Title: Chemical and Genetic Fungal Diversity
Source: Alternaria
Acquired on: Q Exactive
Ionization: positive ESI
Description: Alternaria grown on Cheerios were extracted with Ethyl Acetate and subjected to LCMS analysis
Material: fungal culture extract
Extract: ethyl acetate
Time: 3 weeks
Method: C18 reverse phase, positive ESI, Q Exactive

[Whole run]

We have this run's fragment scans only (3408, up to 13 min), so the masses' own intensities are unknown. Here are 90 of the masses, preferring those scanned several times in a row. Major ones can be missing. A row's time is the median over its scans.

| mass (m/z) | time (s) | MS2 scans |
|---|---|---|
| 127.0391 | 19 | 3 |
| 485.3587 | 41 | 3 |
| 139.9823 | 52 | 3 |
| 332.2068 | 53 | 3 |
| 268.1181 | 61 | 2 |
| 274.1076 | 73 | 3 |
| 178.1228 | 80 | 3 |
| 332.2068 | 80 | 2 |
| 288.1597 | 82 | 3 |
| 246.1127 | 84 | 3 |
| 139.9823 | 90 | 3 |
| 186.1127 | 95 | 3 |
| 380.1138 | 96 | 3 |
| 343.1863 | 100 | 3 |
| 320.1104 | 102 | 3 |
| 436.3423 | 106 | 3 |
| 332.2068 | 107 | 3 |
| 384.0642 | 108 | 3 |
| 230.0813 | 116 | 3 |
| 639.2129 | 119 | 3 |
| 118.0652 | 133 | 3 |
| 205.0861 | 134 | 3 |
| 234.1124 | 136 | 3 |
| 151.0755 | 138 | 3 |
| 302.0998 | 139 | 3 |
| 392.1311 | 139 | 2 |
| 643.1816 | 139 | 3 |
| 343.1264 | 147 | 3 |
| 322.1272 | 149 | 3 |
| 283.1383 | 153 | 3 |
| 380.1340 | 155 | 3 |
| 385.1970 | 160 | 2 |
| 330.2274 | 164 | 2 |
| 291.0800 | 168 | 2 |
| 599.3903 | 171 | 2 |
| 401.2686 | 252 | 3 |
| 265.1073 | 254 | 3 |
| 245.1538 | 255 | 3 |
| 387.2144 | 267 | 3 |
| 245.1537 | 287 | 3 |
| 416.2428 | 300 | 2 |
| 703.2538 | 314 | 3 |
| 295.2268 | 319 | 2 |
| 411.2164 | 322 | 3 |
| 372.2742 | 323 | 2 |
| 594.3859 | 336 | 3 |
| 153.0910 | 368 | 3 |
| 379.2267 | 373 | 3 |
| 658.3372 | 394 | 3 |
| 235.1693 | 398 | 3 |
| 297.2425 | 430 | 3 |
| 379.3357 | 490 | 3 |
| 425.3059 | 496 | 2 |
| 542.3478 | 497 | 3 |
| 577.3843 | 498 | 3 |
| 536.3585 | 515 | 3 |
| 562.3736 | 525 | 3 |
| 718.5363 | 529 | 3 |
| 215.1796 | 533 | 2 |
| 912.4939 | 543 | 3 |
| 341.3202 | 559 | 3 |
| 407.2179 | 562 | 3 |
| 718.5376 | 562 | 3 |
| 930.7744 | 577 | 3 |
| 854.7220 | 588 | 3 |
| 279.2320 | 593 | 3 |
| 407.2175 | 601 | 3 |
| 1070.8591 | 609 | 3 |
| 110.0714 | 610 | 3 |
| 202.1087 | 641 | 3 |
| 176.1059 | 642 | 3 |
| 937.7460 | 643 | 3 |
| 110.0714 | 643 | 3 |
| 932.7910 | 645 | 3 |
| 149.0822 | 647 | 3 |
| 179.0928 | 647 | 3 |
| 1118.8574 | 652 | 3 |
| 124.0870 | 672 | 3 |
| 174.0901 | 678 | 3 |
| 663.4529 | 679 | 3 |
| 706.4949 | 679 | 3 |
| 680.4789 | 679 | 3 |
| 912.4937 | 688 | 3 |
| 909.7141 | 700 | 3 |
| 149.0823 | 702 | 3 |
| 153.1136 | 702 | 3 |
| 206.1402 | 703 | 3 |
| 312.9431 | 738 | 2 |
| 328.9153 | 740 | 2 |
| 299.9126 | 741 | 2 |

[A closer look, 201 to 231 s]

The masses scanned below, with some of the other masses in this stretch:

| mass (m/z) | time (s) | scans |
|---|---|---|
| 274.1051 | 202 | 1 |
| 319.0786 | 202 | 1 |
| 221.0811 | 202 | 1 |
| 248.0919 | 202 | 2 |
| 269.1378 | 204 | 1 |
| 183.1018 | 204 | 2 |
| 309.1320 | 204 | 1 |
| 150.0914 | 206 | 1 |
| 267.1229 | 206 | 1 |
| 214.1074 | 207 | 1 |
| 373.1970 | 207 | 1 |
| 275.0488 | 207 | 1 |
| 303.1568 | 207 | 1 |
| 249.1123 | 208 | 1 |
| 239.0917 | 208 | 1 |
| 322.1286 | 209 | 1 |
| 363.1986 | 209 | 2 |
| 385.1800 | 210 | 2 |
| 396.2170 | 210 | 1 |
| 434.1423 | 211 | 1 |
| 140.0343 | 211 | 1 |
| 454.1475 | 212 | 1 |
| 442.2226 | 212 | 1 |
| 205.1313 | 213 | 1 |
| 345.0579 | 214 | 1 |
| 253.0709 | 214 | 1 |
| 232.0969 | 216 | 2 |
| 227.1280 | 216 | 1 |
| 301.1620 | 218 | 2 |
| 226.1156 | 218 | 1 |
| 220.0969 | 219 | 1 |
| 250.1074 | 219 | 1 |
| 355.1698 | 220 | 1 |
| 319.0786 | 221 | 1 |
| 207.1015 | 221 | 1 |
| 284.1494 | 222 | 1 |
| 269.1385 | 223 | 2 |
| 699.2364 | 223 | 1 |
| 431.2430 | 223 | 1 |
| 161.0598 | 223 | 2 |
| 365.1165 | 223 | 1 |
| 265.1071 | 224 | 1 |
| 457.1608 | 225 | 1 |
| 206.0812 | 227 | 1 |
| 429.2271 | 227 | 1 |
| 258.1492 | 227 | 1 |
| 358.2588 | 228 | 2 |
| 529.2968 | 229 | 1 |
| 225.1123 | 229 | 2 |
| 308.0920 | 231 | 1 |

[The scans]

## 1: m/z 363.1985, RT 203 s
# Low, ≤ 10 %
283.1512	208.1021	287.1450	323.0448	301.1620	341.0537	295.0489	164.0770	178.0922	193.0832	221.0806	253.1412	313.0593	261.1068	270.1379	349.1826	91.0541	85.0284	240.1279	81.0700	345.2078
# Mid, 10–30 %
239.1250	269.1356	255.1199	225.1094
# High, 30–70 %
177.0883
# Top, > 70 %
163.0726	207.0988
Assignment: C13H27N6O6+; most likely C13H26N6O6 as [M+H]+. No structure assigned.
Structure candidates for C13H26N6O6 [M+H]+, most likely first:
COCN(CO)c1nc(N(CO)COC)nc(N(COC)COC)n1, p=0.46
COCN(COC)c1nc(N(CO)CO)nc(N(COC)COC)n1, p=0.23
something else, p=0.31
Peak assignments:
163.0726 = C6H7N6+
177.0883 = C7H9N6+
269.1356 = C10H17N6O3+
283.1512 = C11H19N6O3+

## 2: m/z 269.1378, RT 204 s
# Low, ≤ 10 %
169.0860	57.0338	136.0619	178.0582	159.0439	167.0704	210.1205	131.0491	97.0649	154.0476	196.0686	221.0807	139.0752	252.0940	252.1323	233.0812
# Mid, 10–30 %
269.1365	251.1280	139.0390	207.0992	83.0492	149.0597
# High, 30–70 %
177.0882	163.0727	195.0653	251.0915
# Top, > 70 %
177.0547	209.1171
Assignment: Composition C14H21O5+; not identified further. This scan alone may not settle the call. Much of the strong signal is not assigned to this ion.

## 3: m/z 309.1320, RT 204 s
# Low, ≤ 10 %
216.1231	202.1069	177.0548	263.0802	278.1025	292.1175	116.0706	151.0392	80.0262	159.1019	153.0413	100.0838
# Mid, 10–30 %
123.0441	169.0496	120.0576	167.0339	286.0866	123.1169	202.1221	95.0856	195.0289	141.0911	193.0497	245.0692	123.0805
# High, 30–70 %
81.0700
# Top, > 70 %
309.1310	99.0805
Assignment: Ranked ion formulas (unconfirmed): C16H21O6+ 0.65. If right, neutral C16H20O6, [M+H]+. Under C16H21O6+: assigned ions: 195.0289 C9H7O5+, 193.0497 C10H9O4+, 177.0548 C10H9O3+, 169.0496 C8H9O4+, 167.0339 C8H7O4+, 159.1019 C8H15O3+, 151.0392 C8H7O3+, 141.0911 C8H13O2+, 123.1169 C9H15+, 123.0805 C8H11O+, 123.0441 C7H7O2+, 99.0805 C6H11O+, 95.0856 C7H11+, 81.0700 C6H9+.

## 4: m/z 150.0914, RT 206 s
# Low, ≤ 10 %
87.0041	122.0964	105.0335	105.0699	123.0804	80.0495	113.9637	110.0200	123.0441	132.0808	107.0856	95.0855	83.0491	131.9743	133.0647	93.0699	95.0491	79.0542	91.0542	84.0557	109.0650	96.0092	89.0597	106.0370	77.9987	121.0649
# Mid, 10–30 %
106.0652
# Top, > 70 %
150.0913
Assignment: Composition C9H12NO+; not identified further.
Peak assignments:
79.0542 = C6H7+ (C3H5NO lost)
80.0495 = C5H6N+ (C4H6O lost)
83.0491 = C5H7O+ (C4H5N lost)
91.0542 = C7H7+ (C2H5NO lost)
93.0699 = C7H9+ (C2H3NO lost)
95.0491 = C6H7O+ (C3H5N lost)
95.0855 = C7H11+ (C2HNO lost)
105.0335 = C7H5O+ (C2H7N lost)
105.0699 = C8H9+ (CH3NO lost)
106.0652 = C7H8N+ (C2H4O lost)
107.0856 = C8H11+ (HNCO lost)
109.0650 = C7H9O+ (C2H3N lost)
121.0649 = C8H9O+ (CH3N lost)
122.0964 = C8H12N+ (CO lost)
123.0804 = C8H11O+ (HCN lost)
132.0808 = C9H10N+ (H2O lost)
133.0647 = C9H9O+ (NH3 lost)
150.0913 = C9H12NO+ (precursor)

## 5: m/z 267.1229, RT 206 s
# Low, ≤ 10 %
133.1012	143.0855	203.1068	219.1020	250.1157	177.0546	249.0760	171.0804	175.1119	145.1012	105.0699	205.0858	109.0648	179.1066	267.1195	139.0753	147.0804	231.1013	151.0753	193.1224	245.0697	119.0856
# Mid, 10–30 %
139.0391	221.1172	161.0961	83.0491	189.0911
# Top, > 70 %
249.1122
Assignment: Composition C14H19O5+; not identified further.
Peak assignments:
83.0491 = C5H7O+
105.0699 = C8H9+
109.0648 = C7H9O+
133.1012 = C10H13+
139.0391 = C7H7O3+
139.0753 = C8H11O2+
143.0855 = C11H11+
145.1012 = C11H13+
147.0804 = C10H11O+
151.0753 = C9H11O2+
161.0961 = C11H13O+
171.0804 = C12H11O+
175.1119 = C12H15O+ (C2H4O4 lost)
177.0546 = C10H9O3+ (C4H10O2 lost)
179.1066 = C11H15O2+ (C3H4O3 lost)
189.0911 = C12H13O2+ (C2H6O3 lost)
203.1068 = C13H15O2+ (CH2O2 + H2O lost)
205.0858 = C12H13O3+ (C2H6O2 lost)
219.1020 = C13H15O3+ (CH4O2 lost)
221.1172 = C13H17O3+ (CH2O2 lost)
231.1013 = C14H15O3+ (2 H2O lost)
249.1122 = C14H17O4+ (H2O lost)

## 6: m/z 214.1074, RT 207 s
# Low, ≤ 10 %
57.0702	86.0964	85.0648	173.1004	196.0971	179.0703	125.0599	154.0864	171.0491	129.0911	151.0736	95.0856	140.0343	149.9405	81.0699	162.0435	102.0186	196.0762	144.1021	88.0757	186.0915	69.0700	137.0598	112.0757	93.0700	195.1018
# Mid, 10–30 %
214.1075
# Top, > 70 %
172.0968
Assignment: Composition C10H16NO4+; not identified further.
Peak assignments:
57.0702 = C4H9+
85.0648 = C5H9O+
86.0964 = C5H12N+
172.0968 = C8H14NO3+ (C2H2O lost)
214.1075 = C10H16NO4+ (precursor)

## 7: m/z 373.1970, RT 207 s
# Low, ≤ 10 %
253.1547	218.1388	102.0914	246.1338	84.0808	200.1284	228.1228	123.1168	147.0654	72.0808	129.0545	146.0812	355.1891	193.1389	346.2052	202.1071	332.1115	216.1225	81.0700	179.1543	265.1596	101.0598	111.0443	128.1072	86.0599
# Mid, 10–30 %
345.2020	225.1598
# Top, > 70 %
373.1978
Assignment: Composition C17H29N2O7+; not identified further.
Peak assignments:
72.0808 = C4H10N+
81.0700 = C6H9+
84.0808 = C5H10N+
86.0599 = C4H8NO+
101.0598 = C5H9O2+
102.0914 = C5H12NO+
111.0443 = C6H7O2+
123.1168 = C9H15+
128.1072 = C7H14NO+
129.0545 = C6H9O3+
146.0812 = C6H12NO3+
147.0654 = C6H11O4+
179.1543 = C11H19N2+
200.1284 = C10H18NO3+
202.1071 = C9H16NO4+
216.1225 = C10H18NO4+
218.1388 = C10H20NO4+
225.1598 = C12H21N2O2+
228.1228 = C11H18NO4+
246.1338 = C11H20NO5+
253.1547 = C13H21N2O3+
345.2020 = C16H29N2O6+ (CO lost)
373.1978 = C17H29N2O7+ (precursor)

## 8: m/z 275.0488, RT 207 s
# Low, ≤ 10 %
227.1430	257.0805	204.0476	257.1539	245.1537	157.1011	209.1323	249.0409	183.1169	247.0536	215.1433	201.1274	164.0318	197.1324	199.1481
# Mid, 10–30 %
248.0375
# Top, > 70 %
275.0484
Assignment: Losses from the precursor: HCN to 248.0375. Ranked ion formulas (unconfirmed): C13H11N2O3S+ 0.09.

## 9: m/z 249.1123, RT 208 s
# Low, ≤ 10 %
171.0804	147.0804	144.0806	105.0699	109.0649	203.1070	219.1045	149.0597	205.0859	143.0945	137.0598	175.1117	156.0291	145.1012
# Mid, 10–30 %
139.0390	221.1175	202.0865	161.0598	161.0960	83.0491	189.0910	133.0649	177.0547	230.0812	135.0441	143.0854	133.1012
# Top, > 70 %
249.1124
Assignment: Composition C14H17O4+; not identified further.
Structure candidates, most likely first:
nigerapyrone D, COc1cc(C=CC(C)=CC(C)=O)oc(=O)c1C as [M+H]+, p=0.11
COc1cc(=O)oc(C=CC=CC=CCO)c1C as [M+H]+ (in silico), p=0.05
7-(4-methoxy-5-methyl-6-oxopyran-2-yl)hept-6-enoic acid, COc1cc(C=CCCCCC(=O)O)oc(=O)c1C as [M+H-H2O]+, p=0.05
something else, p=0.79
Peak assignments:
83.0491 = C5H7O+
105.0699 = C8H9+
109.0649 = C7H9O+
133.0649 = C9H9O+
133.1012 = C10H13+
135.0441 = C8H7O2+
137.0598 = C8H9O2+
139.0390 = C7H7O3+
143.0854 = C11H11+
145.1012 = C11H13+
147.0804 = C10H11O+
149.0597 = C9H9O2+
161.0598 = C10H9O2+ (C4H8O2 lost)
161.0960 = C11H13O+ (C3H4O3 lost)
171.0804 = C12H11O+ (C2H6O3 lost)
175.1117 = C12H15O+ (C2H2O3 lost)
177.0547 = C10H9O3+ (C4H8O lost)
189.0910 = C12H13O2+ (C2H4O2 lost)
203.1070 = C13H15O2+ (CH2O2 lost)
205.0859 = C12H13O3+ (C2H4O lost)
221.1175 = C13H17O3+ (CO lost)
249.1124 = C14H17O4+ (precursor)

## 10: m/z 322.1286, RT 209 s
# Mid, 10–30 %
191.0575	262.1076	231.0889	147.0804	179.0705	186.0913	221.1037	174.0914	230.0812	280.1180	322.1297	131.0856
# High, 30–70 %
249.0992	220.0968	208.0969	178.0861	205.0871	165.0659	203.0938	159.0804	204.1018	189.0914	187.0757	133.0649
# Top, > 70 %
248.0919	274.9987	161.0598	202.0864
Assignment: Composition C16H20NO6+; not identified further.
Peak assignments:
131.0856 = C10H11+
133.0649 = C9H9O+
147.0804 = C10H11O+
159.0804 = C11H11O+
161.0598 = C10H9O2+
174.0914 = C11H12NO+
178.0861 = C10H12NO2+
179.0705 = C10H11O3+
186.0913 = C12H12NO+
187.0757 = C12H11O2+
189.0914 = C12H13O2+
191.0575 = C10H9NO3+•
202.0864 = C12H12NO2+
203.0938 = C12H13NO2+•
204.1018 = C12H14NO2+
208.0969 = C11H14NO3+
220.0968 = C12H14NO3+
230.0812 = C13H12NO3+ (C3H8O3 lost)
231.0889 = C13H13NO3+•
248.0919 = C13H14NO4+ (C3H6O2 lost)
249.0992 = C13H15NO4+•
262.1076 = C14H16NO4+ (C2H4O2 lost)
280.1180 = C14H18NO5+ (C2H2O lost)
322.1297 = C16H20NO6+ (precursor)

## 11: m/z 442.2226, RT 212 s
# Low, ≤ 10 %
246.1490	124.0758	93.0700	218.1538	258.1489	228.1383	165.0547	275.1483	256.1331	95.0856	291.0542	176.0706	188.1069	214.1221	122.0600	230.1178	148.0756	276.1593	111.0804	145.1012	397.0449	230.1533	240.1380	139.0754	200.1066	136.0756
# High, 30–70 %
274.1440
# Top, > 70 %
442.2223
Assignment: Composition C25H32NO6+; not identified further.
Peak assignments:
93.0700 = C7H9+
95.0856 = C7H11+
111.0804 = C7H11O+
122.0600 = C7H8NO+
124.0758 = C7H10NO+
136.0756 = C8H10NO+
139.0754 = C8H11O2+
145.1012 = C11H13+
148.0756 = C9H10NO+
165.0547 = C9H9O3+
176.0706 = C10H10NO2+
188.1069 = C12H14NO+
200.1066 = C13H14NO+
214.1221 = C14H16NO+
218.1538 = C14H20NO+
228.1383 = C15H18NO+
230.1178 = C14H16NO2+
230.1533 = C15H20NO+
240.1380 = C16H18NO+
246.1490 = C15H20NO2+
256.1331 = C16H18NO2+
258.1489 = C16H20NO2+
274.1440 = C16H20NO3+
276.1593 = C16H22NO3+
442.2223 = C25H32NO6+ (precursor)

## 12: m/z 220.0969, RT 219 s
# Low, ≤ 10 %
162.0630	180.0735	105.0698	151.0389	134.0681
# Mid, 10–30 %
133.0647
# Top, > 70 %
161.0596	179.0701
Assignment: Best ion formula, uncertain: C12H14NO3+.
Peak assignments:
133.0647 = C9H9O+ (C3H5NO2 lost)
161.0596 = C10H9O2+ (C2H5NO lost)
179.0701 = C10H11O3+ (C2H3N lost)

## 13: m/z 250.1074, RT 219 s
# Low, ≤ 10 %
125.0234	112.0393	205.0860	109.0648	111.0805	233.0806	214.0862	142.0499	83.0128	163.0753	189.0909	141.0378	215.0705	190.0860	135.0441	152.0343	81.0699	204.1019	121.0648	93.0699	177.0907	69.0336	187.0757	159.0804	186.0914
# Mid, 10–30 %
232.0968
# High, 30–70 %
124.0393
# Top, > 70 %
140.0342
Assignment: C13H16NO4+; most likely C13H15NO4 as [M+H]+. No structure assigned.
Structure candidates for C13H15NO4 [M+H]+, most likely first:
Curvupallide C, C=C1NC(=O)C2=C1OC(C=CC=CC)C(O)C2O, p=0.13
C=C1NC(=O)C2(C1=O)C(C=CC)C=CC(O)C2O, p=0.10
something else, p=0.77
Peak assignments:
109.0648 = C7H9O+
111.0805 = C7H11O+
112.0393 = C5H6NO2+
124.0393 = C6H6NO2+
125.0234 = C6H5O3+
140.0342 = C6H6NO3+
205.0860 = C12H13O3+ (CH3NO lost)
214.0862 = C13H12NO2+ (2 H2O lost)
232.0968 = C13H14NO3+ (H2O lost)
233.0806 = C13H13O4+ (NH3 lost)

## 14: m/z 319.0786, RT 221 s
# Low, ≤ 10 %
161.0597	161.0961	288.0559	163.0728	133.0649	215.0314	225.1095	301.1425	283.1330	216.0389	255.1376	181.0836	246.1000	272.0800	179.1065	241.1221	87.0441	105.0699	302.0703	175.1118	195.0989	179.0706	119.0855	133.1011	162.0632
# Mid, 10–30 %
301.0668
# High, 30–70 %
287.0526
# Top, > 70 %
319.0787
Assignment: C14H16NaO7+; most likely C14H16O7 as [M+Na]+. No structure assigned.
Peak assignments:
133.0649 = C9H9O+
161.0597 = C10H9O2+
161.0961 = C11H13O+
163.0728 = C8H12NaO2+
215.0314 = C10H8NaO4+
287.0526 = C13H12NaO6+ (CH4O lost)
319.0787 = C14H16NaO7+ (precursor)

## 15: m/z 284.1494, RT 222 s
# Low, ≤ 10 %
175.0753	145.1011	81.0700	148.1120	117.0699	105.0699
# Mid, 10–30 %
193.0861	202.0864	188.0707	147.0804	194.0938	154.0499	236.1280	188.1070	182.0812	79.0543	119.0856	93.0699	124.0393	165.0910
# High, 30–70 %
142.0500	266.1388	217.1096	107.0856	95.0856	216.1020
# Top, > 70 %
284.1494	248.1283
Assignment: C14H22NO5+; most likely C14H21NO5 as [M+H]+. No structure assigned.
Peak assignments:
79.0543 = C6H7+
81.0700 = C6H9+
93.0699 = C7H9+
95.0856 = C7H11+
105.0699 = C8H9+
107.0856 = C8H11+
117.0699 = C9H9+
119.0856 = C9H11+
124.0393 = C6H6NO2+
142.0500 = C6H8NO3+
145.1011 = C11H13+
147.0804 = C10H11O+
148.1120 = C10H14N+
154.0499 = C7H8NO3+
165.0910 = C10H13O2+
175.0753 = C11H11O2+
182.0812 = C9H12NO3+
188.0707 = C11H10NO2+
188.1070 = C12H14NO+
193.0861 = C11H13O3+ (C3H9NO2 lost)
194.0938 = C11H14O3+•
202.0864 = C12H12NO2+
216.1020 = C13H14NO2+
217.1096 = C13H15NO2+•
236.1280 = C13H18NO3+ (CH4O2 lost)
248.1283 = C14H18NO3+ (2 H2O lost)
266.1388 = C14H20NO4+ (H2O lost)
284.1494 = C14H22NO5+ (precursor)

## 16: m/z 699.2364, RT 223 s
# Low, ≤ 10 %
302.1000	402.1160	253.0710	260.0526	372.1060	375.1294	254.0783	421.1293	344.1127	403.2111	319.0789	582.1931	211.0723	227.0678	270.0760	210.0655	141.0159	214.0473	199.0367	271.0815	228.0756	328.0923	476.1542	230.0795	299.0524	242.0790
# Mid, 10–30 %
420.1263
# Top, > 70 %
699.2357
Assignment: Losses from the precursor: C12H20O10 to 375.1294. Ranked ion formulas (unconfirmed): C32H40N2NaO14+ 0.11.

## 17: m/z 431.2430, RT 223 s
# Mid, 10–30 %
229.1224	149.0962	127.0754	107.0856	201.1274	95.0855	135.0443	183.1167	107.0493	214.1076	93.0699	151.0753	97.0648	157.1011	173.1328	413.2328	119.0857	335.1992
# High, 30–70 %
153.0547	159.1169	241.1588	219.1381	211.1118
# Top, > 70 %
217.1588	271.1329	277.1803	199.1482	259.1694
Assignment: C25H35O6+; most likely C25H34O6 as [M+H]+. No structure assigned.
Peak assignments:
93.0699 = C7H9+
95.0855 = C7H11+
97.0648 = C6H9O+
107.0493 = C7H7O+
107.0856 = C8H11+
119.0857 = C9H11+
127.0754 = C7H11O2+
135.0443 = C8H7O2+
149.0962 = C10H13O+
151.0753 = C9H11O2+
153.0547 = C8H9O3+
157.1011 = C12H13+
159.1169 = C12H15+
173.1328 = C13H17+
183.1167 = C14H15+
199.1482 = C15H19+
201.1274 = C14H17O+
211.1118 = C15H15O+
217.1588 = C15H21O+
219.1381 = C14H19O2+
229.1224 = C15H17O2+
241.1588 = C17H21O+
259.1694 = C17H23O2+
271.1329 = C17H19O3+
277.1803 = C17H25O3+
413.2328 = C25H33O5+ (H2O lost)

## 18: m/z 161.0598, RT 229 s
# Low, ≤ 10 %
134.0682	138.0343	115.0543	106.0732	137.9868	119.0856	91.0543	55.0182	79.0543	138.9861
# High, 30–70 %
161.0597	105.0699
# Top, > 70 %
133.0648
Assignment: Composition C10H9O2+; not identified further.
Peak assignments:
105.0699 = C8H9+ (C2O2 lost)
133.0648 = C9H9O+ (CO lost)
161.0597 = C10H9O2+ (precursor)

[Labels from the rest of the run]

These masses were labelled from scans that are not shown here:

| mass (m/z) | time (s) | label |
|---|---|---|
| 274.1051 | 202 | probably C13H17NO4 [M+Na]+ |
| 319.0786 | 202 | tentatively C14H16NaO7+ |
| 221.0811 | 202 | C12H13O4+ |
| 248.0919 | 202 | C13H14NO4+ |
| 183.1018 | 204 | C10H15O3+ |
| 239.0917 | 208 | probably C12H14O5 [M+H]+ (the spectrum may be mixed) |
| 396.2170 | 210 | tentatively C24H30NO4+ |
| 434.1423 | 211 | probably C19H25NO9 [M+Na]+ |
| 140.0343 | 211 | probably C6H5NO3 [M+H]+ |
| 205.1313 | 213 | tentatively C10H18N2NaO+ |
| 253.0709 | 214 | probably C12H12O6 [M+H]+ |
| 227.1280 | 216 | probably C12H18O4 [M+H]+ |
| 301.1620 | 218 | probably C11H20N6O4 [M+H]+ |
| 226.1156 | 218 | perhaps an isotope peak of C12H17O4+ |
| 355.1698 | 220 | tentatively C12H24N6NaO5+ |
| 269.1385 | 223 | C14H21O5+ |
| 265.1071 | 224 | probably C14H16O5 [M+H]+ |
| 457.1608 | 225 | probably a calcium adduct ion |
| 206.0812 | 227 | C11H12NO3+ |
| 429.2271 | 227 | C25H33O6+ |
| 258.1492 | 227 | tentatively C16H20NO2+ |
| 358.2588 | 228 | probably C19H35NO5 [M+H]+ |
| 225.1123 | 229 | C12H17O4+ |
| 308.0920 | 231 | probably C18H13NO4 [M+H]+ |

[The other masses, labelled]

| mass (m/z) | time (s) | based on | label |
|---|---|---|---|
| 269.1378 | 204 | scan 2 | probably C14H21O5+ (the spectrum may be mixed) |
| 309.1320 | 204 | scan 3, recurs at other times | unassigned (perhaps background, or a peak's tail) |
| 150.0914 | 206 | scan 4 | C9H12NO+ |
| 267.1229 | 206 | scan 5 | C14H19O5+ |
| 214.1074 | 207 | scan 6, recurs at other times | C10H16NO4+ (perhaps background, or a peak's tail) |
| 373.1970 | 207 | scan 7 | C17H29N2O7+ |
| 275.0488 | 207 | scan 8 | unassigned |
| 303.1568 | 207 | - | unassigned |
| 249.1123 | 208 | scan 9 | C14H17O4+ |
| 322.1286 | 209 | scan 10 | C16H20NO6+ |
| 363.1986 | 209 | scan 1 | probably C13H26N6O6 [M+H]+ |
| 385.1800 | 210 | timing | probably [M+Na]+ of the molecule that gives 363.1986 (C13H26N6O6) |
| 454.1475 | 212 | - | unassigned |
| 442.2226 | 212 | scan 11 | C25H32NO6+ |
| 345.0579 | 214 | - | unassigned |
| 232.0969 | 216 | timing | probably [M+H-H2O]+ of the molecule that gives 250.1074 (C13H15NO4) |
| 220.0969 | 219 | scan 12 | tentatively C12H14NO3+ |
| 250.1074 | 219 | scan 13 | probably C13H15NO4 [M+H]+ |
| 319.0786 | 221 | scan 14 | probably C14H16O7 [M+Na]+ |
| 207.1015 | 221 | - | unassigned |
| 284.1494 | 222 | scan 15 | probably C14H21NO5 [M+H]+ |
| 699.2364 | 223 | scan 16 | unassigned |
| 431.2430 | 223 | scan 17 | probably C25H34O6 [M+H]+ |
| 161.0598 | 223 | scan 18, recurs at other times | C10H9O2+ (perhaps background, or a peak's tail) |
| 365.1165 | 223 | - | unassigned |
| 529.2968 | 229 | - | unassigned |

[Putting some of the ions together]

- At 209 s, 2 masses probably come from one molecule, C13H26N6O6: 363.1986 [M+H]+ and 385.1800 [M+Na]+.
- At 219 s, 2 masses probably come from one molecule, C13H15NO4: 250.1074 [M+H]+ and 232.0969 [M+H-H2O]+.